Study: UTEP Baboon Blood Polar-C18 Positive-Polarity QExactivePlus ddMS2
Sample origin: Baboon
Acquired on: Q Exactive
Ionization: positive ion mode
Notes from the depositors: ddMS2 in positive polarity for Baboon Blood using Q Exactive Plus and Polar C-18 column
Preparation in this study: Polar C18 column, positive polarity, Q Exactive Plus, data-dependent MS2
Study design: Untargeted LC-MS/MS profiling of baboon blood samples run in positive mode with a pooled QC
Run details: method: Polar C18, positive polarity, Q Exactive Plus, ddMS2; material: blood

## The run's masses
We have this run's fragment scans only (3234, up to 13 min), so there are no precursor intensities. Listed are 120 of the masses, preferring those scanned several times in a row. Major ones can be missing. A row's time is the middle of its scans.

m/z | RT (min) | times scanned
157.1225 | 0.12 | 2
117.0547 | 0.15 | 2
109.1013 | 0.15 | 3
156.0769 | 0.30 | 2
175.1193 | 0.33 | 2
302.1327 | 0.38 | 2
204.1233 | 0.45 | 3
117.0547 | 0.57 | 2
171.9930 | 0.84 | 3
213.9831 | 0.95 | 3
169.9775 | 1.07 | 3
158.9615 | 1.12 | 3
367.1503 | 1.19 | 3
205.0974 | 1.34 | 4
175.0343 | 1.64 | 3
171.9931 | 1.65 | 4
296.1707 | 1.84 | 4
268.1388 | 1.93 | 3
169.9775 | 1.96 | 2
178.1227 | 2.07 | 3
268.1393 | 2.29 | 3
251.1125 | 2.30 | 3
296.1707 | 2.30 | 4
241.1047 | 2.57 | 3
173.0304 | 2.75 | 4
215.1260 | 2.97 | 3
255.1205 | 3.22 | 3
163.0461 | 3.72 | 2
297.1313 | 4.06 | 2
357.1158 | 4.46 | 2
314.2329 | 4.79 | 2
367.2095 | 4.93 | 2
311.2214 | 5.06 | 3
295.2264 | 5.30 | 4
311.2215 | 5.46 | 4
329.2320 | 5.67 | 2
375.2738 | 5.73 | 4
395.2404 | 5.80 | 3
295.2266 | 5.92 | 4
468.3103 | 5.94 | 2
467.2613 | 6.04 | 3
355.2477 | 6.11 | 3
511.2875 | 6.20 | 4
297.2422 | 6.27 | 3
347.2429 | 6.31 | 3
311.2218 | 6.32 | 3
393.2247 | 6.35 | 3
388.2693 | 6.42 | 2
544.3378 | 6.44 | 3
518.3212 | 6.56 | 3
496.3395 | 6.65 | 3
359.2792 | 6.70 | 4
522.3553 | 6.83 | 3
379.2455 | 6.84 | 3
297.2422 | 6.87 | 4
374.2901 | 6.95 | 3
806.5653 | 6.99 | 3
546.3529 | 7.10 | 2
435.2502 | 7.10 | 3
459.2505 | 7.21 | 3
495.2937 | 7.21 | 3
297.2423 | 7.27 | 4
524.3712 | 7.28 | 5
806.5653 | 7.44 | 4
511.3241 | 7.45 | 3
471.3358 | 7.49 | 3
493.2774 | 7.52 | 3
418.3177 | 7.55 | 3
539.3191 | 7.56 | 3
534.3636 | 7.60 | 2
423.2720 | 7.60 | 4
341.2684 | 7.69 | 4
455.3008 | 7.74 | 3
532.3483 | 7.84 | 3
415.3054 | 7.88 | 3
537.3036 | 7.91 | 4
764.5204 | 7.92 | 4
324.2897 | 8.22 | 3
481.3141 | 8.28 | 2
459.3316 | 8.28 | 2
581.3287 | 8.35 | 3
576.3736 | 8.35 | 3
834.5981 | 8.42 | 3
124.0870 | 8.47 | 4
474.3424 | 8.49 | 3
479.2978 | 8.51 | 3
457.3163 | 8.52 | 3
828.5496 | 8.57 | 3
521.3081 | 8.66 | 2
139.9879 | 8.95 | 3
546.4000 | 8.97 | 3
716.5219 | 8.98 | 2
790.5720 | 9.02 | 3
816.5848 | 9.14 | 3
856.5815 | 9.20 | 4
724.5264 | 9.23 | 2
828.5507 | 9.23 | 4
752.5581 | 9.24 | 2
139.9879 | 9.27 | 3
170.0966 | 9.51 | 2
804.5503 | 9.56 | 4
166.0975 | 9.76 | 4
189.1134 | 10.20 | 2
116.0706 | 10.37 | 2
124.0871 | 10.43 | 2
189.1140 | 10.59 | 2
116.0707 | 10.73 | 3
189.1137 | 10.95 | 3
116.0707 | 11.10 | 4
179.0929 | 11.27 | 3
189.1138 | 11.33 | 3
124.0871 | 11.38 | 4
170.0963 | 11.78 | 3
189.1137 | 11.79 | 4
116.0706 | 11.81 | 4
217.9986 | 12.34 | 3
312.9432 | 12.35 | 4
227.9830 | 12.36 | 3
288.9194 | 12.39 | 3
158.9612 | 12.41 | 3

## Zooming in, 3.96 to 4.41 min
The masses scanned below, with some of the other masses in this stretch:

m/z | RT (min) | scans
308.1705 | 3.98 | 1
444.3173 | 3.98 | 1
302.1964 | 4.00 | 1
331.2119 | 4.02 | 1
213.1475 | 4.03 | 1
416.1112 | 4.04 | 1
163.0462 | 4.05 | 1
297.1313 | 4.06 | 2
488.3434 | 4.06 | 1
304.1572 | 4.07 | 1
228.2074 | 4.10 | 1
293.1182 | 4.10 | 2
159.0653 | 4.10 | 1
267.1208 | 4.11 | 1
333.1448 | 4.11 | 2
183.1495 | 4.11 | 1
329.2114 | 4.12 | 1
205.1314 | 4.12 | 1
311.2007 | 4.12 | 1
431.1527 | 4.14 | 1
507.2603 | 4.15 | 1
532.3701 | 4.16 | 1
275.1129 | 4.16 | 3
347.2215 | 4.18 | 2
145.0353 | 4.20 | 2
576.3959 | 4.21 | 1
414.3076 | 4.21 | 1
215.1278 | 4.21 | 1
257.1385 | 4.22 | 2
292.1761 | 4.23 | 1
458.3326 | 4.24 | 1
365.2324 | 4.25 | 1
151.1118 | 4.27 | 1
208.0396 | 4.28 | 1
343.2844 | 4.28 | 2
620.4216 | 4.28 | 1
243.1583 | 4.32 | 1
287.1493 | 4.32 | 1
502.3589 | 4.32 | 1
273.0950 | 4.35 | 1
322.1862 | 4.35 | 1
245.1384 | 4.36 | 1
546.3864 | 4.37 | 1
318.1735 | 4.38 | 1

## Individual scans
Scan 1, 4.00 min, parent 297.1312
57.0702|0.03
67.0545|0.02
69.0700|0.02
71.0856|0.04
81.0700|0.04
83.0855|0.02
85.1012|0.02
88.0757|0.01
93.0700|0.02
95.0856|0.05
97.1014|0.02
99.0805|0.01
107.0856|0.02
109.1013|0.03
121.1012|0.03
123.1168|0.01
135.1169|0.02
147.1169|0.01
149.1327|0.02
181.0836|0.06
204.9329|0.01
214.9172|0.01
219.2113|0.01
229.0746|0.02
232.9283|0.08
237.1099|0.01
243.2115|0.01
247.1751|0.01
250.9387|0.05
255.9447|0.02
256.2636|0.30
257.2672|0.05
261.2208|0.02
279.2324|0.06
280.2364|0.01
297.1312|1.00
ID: Tentative composition C13H22NaO6+.

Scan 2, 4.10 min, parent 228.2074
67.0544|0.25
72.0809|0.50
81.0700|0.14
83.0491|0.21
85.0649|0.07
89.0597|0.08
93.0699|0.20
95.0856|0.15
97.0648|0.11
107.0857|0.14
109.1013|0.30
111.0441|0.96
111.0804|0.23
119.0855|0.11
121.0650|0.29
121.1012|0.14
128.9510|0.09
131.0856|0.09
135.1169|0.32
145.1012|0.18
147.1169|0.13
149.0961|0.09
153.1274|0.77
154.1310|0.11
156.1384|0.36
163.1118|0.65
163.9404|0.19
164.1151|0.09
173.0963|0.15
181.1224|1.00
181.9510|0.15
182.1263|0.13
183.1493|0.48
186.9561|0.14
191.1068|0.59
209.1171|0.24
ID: Tentative composition C12H26N3O+. This spectrum alone may not be enough to confirm it. (p = 0.78).
Fragment ions:
- 67.0544: C5H7+
- 72.0809: C4H10N+
- 81.0700: C6H9+
- 83.0491: C5H7O+
- 85.0649: C5H9O+
- 93.0699: C7H9+
- 95.0856: C7H11+
- 97.0648: C6H9O+
- 107.0857: C8H11+
- 109.1013: C8H13+
- 111.0804: C7H11O+
- 119.0855: C9H11+
- 121.0650: C8H9O+
- 121.1012: C9H13+
- 135.1169: C10H15+
- 153.1274: C10H17O+ loss of C2H9N3
- 156.1384: C9H18NO+ loss of C3H8N2
- 183.1493: C10H19N2O+ loss of C2H7N

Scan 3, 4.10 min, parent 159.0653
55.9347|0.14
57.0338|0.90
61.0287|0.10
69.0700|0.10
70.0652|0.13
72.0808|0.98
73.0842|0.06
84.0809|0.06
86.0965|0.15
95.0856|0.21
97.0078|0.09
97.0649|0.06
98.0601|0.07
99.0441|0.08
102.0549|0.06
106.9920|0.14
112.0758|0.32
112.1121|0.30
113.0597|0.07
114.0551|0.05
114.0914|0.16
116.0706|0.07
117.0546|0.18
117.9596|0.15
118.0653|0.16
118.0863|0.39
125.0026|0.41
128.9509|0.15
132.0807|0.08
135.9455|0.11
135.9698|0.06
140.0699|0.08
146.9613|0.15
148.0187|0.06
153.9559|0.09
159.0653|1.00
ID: Mass differences fit C2H2O to 117.0546. Low-mass fragments fit 117.0546 C5H9O3+, 114.0551 C5H8NO2+, 113.0597 C6H9O2+, 102.0549 C4H8NO2+, 99.0441 C5H7O2+, 98.0601 C5H8NO+, 97.0649 C6H9O+, 69.0700 C5H9+, 61.0287 C2H5O2+, 57.0338 C3H5O+.

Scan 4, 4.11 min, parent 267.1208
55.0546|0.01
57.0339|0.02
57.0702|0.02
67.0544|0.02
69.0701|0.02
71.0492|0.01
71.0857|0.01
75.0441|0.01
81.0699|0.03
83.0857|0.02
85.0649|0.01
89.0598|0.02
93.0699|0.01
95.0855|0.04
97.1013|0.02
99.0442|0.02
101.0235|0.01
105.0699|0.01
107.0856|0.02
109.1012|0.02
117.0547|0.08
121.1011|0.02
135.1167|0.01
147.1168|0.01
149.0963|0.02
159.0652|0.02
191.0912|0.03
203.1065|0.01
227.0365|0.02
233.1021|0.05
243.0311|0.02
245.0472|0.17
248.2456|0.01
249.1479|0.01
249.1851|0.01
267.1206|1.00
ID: Low-mass fragments fit 147.1168 C11H15+, 135.1167 C10H15+, 121.1011 C9H13+, 117.0547 C5H9O3+, 109.1012 C8H13+, 107.0856 C8H11+, 105.0699 C8H9+, 101.0235 C4H5O3+, 99.0442 C5H7O2+, 97.1013 C7H13+, 95.0855 C7H11+, 93.0699 C7H9+, 89.0598 C4H9O2+, 85.0649 C5H9O+, 83.0857 C6H11+, 81.0699 C6H9+, 75.0441 C3H7O2+, 71.0857 C5H11+, 71.0492 C4H7O+, 69.0701 C5H9+, 67.0544 C5H7+, 57.0702 C4H9+, 57.0339 C3H5O+, 55.0546 C4H7+.

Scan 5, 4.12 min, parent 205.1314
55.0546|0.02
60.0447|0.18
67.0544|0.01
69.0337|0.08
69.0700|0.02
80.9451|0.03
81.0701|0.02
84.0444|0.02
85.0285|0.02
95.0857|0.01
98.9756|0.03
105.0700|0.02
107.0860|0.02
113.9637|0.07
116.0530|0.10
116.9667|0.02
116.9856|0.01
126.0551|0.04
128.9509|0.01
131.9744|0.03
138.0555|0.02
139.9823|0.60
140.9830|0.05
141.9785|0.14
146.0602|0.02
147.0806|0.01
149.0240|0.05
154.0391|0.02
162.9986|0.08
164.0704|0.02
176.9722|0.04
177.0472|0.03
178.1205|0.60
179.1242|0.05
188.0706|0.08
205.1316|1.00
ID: Ion formula C10H18N2NaO+; adduct and structure open. A better scan would help confirm this.

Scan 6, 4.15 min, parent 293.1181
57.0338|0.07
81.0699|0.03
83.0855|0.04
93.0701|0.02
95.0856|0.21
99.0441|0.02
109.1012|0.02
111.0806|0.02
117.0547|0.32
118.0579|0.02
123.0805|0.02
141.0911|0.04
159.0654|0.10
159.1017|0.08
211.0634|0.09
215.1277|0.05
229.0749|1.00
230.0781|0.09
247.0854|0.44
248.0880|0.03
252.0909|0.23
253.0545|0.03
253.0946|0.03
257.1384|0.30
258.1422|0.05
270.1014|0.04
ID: Low-mass fragments fit 159.1017 C8H15O3+, 159.0654 C7H11O4+, 117.0547 C5H9O3+, 95.0856 C7H11+, 57.0338 C3H5O+.

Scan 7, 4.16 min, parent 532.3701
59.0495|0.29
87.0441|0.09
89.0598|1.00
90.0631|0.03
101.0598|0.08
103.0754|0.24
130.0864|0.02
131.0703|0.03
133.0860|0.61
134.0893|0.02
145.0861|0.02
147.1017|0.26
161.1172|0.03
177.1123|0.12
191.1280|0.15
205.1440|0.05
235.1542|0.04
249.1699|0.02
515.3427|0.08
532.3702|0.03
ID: C24H54NO11+; most likely C24H50O11 as [M+NH4]+. No structure assigned. (p = 0.88). Class: Organooxygen compounds.
Structure candidates for C24H50O11 [M+NH4]+, most likely first:
- COCCOCCOCCOCCOCCOCCOCCOCCOCCOCCOC(C)C (0.17)
- not listed (0.83)
Fragment ions:
- 59.0495: C3H7O+
- 87.0441: C4H7O2+
- 89.0598: C4H9O2+
- 101.0598: C5H9O2+
- 103.0754: C5H11O2+
- 133.0860: C6H13O3+
- 147.1017: C7H15O3+
- 177.1123: C8H17O4+
- 191.1280: C9H19O4+
- 205.1440: C10H21O4+
- 515.3427: C24H51O11+ loss of NH3
- 532.3702: C24H54NO11+ precursor

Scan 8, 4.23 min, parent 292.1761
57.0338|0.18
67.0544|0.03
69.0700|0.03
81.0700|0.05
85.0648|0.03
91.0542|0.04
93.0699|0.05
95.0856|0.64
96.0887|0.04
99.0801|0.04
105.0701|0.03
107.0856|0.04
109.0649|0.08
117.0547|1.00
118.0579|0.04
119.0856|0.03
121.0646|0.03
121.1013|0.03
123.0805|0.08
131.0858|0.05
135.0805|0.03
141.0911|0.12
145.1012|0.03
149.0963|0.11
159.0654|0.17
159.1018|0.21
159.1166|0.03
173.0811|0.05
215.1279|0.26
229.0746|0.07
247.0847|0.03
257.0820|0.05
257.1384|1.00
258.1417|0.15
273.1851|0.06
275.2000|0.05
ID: Tentative composition C13H26NO6+. This spectrum alone may not be enough to confirm it. (p = 0.52).
Fragment ions:
- 57.0338: C3H5O+
- 81.0700: C6H9+
- 93.0699: C7H9+
- 95.0856: C7H11+
- 109.0649: C7H9O+
- 117.0547: C5H9O3+
- 123.0805: C8H11O+
- 131.0858: C10H11+
- 141.0911: C8H13O2+
- 149.0963: C10H13O+
- 159.0654: C7H11O4+
- 159.1018: C8H15O3+
- 173.0811: C8H13O4+
- 215.1279: C11H19O4+ loss of C2H7NO2
- 257.1384: C13H21O5+ loss of H2O + NH3

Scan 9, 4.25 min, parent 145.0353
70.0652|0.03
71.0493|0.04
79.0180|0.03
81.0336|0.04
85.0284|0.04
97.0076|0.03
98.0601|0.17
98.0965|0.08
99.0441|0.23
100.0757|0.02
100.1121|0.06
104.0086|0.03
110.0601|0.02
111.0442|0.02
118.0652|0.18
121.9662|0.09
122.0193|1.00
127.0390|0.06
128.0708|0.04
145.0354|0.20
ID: Low-mass fragments fit 99.0441 C5H7O2+.

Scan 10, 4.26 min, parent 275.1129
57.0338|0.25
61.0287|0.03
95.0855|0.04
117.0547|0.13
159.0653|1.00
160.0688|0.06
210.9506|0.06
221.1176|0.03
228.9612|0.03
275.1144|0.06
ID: Tentative composition C12H19O7+. This ion alone may not settle the call. (p = 0.89).
Fragment ions:
- 57.0338: C3H5O+
- 95.0855: C7H11+
- 117.0547: C5H9O3+
- 159.0653: C7H11O4+
- 275.1144: C12H19O7+ precursor

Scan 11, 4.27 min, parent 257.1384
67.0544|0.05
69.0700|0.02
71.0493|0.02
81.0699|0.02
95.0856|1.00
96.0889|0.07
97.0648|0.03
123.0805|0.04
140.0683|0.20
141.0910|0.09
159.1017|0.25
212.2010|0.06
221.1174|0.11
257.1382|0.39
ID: Tentative composition C13H21O5+. (p = 0.72).
Fragment ions:
- 67.0544: C5H7+
- 95.0856: C7H11+
- 141.0910: C8H13O2+
- 159.1017: C8H15O3+ loss of C5H6O2
- 221.1174: C13H17O3+ loss of 2 H2O
- 257.1382: C13H21O5+ precursor

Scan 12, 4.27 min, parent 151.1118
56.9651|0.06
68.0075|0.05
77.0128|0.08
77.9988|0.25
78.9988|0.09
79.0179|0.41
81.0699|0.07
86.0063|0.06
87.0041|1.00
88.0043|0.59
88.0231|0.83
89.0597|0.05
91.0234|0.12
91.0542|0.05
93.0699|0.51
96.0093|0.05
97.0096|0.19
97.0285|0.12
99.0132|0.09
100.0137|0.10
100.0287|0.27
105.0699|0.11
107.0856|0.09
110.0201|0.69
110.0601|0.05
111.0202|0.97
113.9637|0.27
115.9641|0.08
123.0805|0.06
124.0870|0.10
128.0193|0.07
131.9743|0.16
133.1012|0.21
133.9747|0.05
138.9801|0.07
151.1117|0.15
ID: Tentative composition C10H15O+. May be an in-source fragment. Some main peaks are unassigned, so the spectrum may be mixed.

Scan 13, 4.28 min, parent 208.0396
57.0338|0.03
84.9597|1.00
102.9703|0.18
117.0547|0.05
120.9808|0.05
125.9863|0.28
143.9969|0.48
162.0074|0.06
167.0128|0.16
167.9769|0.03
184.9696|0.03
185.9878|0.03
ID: Reads as calcium adduct ion (CaC7H10N3O2+). (p = 0.63)

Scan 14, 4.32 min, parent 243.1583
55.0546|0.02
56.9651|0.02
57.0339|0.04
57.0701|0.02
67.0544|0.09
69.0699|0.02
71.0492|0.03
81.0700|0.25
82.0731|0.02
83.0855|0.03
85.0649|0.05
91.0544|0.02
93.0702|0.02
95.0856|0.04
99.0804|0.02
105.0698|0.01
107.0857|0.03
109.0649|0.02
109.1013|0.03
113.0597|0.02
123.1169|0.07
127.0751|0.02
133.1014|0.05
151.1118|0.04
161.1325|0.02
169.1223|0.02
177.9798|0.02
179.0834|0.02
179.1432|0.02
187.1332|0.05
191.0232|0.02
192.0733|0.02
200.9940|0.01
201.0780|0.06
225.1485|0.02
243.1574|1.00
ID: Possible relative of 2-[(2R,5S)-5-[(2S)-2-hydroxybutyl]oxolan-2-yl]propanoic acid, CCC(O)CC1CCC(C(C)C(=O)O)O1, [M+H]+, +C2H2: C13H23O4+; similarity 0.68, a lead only. Candidate ion formulas, none certain: C13H23O4+, score 0.82. The first would be C13H22O4 as [M+H]+. If C13H23O4+: assigned product ions: 225.1485 C13H21O3+, 187.1332 C10H19O3+, 179.1432 C12H19O+, 169.1223 C10H17O2+, 161.1325 C12H17+, 151.1118 C10H15O+, 133.1014 C10H13+, 127.0751 C7H11O2+, 123.1169 C9H15+, 113.0597 C6H9O2+, 109.1013 C8H13+, 109.0649 C7H9O+, 107.0857 C8H11+, 105.0698 C8H9+, 99.0804 C6H11O+, 95.0856 C7H11+, 93.0702 C7H9+, 91.0544 C7H7+, 85.0649 C5H9O+, 83.0855 C6H11+, 81.0700 C6H9+, 71.0492 C4H7O+, 69.0699 C5H9+, 67.0544 C5H7+, 57.0701 C4H9+, 57.0339 C3H5O+, 55.0546 C4H7+.

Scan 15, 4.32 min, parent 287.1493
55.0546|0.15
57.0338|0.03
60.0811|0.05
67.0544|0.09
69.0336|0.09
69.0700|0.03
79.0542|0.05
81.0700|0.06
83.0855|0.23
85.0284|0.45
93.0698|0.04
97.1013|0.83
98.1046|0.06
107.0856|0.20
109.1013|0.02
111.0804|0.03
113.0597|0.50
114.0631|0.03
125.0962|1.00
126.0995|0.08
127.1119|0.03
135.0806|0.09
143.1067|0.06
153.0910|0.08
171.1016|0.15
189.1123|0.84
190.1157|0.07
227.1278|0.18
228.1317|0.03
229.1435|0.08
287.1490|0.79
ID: C14H23O6+; most likely C14H22O6 as [M+H]+. No structure assigned. (p = 0.82).
Fragment ions:
- 55.0546: C4H7+
- 67.0544: C5H7+
- 69.0336: C4H5O+
- 79.0542: C6H7+
- 81.0700: C6H9+
- 83.0855: C6H11+
- 85.0284: C4H5O2+
- 97.1013: C7H13+
- 107.0856: C8H11+
- 113.0597: C6H9O2+
- 125.0962: C8H13O+
- 135.0806: C9H11O+
- 143.1067: C8H15O2+
- 153.0910: C9H13O2+
- 171.1016: C9H15O3+
- 189.1123: C9H17O4+ loss of C5H6O2
- 227.1278: C12H19O4+ loss of C2H4O2
- 229.1435: C12H21O4+ loss of C2H2O2
- 287.1490: C14H23O6+ precursor

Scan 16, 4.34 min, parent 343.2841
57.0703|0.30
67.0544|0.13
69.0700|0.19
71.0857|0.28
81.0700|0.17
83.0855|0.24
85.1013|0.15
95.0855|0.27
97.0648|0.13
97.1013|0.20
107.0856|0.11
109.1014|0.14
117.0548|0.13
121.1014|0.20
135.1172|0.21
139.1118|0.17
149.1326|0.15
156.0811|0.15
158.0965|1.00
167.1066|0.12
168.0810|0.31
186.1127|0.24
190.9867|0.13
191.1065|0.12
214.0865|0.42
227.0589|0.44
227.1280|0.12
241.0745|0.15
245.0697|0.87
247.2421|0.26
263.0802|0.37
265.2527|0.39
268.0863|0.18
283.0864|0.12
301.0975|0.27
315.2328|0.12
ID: Tentative composition C20H39O4+. A better scan would help confirm this. Some main peaks are unassigned, so the spectrum may be mixed.

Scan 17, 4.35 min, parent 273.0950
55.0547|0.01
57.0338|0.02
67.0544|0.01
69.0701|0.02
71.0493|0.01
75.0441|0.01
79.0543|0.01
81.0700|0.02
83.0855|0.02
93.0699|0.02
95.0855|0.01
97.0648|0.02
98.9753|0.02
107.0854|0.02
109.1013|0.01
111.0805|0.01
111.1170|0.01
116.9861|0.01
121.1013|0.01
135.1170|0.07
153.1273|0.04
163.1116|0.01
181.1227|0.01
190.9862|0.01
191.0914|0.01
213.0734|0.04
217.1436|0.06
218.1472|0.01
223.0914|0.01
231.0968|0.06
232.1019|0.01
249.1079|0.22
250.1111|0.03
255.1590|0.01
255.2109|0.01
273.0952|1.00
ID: Mass differences fit C2H4O2 to 213.0734. Low-mass fragments fit 135.1170 C10H15+, 111.0805 C7H11O+, 107.0854 C8H11+, 97.0648 C6H9O+, 95.0855 C7H11+, 93.0699 C7H9+, 83.0855 C6H11+, 81.0700 C6H9+, 69.0701 C5H9+, 57.0338 C3H5O+.

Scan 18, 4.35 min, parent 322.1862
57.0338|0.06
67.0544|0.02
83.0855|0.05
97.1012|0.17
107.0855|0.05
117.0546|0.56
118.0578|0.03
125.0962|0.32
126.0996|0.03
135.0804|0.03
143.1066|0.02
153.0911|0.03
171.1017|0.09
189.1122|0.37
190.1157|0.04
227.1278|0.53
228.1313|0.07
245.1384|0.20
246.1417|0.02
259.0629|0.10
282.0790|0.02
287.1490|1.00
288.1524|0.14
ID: Tentative composition C14H28NO7+.
Fragment ions:
- 57.0338: C3H5O+
- 83.0855: C6H11+
- 97.1012: C7H13+
- 107.0855: C8H11+
- 117.0546: C5H9O3+
- 125.0962: C8H13O+
- 171.1017: C9H15O3+
- 189.1122: C9H17O4+
- 227.1278: C12H19O4+
- 245.1384: C12H21O5+ loss of C2H7NO2
- 287.1490: C14H23O6+ loss of H2O + NH3

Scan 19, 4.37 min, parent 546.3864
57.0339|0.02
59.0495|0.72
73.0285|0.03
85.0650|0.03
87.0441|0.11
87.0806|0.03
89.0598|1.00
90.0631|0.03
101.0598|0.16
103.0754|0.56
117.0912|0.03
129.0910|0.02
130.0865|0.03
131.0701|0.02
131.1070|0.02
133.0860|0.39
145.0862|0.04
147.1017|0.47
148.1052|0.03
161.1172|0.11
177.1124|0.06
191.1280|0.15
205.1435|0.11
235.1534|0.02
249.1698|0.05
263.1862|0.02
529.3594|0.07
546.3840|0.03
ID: Tentative composition C25H56NO11+. (p = 0.61). Class: Organooxygen compounds.
Structure candidates for C25H52O11 [M+NH4]+, most likely first:
- CCCCOCCOCCOCCOCCOCCOCCOCCOCCOCCOCCOC (0.24)
- not listed (0.76)
Fragment ions:
- 59.0495: C3H7O+
- 87.0441: C4H7O2+
- 89.0598: C4H9O2+
- 101.0598: C5H9O2+
- 103.0754: C5H11O2+
- 133.0860: C6H13O3+
- 145.0862: C7H13O3+
- 147.1017: C7H15O3+
- 161.1172: C8H17O3+
- 177.1124: C8H17O4+
- 191.1280: C9H19O4+
- 205.1435: C10H21O4+
- 249.1698: C12H25O5+
- 529.3594: C25H53O11+ loss of NH3
- 546.3840: C25H56NO11+ precursor

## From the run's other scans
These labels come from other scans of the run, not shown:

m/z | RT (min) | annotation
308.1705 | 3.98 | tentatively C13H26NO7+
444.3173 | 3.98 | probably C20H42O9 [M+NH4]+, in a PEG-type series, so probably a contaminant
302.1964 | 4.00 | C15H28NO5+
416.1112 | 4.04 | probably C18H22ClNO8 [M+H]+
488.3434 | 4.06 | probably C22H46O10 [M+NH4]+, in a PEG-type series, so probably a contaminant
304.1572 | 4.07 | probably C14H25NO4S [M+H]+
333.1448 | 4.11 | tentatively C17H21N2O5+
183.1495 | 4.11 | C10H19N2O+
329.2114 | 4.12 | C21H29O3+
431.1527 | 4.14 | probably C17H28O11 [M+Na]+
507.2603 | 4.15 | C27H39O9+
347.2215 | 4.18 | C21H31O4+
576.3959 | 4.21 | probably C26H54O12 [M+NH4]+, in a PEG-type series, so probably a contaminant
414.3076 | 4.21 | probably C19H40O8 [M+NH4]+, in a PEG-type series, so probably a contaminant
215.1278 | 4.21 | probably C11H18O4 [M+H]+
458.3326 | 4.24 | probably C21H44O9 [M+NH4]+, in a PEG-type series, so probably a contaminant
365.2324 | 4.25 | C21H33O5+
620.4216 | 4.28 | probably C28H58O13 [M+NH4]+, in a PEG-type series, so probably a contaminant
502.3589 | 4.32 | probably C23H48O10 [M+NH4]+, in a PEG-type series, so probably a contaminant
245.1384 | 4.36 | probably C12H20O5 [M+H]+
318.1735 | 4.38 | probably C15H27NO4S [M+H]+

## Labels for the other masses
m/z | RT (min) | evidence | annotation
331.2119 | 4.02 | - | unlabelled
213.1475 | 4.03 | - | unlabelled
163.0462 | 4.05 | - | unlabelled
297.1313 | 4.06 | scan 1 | tentatively C13H22NaO6+
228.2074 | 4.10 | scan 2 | tentatively C12H26N3O+
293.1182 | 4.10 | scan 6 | unlabelled
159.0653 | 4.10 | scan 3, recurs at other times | unlabelled (perhaps background, or a peak's tail)
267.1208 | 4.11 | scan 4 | unlabelled
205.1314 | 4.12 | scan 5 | probably C10H18N2NaO+
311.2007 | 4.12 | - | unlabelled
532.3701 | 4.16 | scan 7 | probably C24H50O11 [M+NH4]+, in a PEG-type series, so probably a contaminant
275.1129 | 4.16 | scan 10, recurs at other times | tentatively C12H19O7+ (perhaps background, or a peak's tail)
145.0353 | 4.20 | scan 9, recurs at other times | unlabelled (perhaps background, or a peak's tail)
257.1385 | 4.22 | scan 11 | tentatively C13H21O5+
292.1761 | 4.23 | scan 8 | tentatively C13H26NO6+
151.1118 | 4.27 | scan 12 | tentatively C10H15O+ (the spectrum may be mixed)
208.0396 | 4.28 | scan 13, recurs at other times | probably a calcium adduct ion (perhaps background, or a peak's tail)
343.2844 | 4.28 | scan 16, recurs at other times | tentatively C20H39O4+ (the spectrum may be mixed) (perhaps background, or a peak's tail)
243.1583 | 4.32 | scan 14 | unlabelled
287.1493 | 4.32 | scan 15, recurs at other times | probably C14H22O6 [M+H]+ (perhaps background, or a peak's tail)
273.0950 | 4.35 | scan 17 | unlabelled
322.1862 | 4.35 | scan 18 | tentatively C14H28NO7+
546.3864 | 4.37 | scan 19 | tentatively C25H56NO11+, in a PEG-type series, so probably a contaminant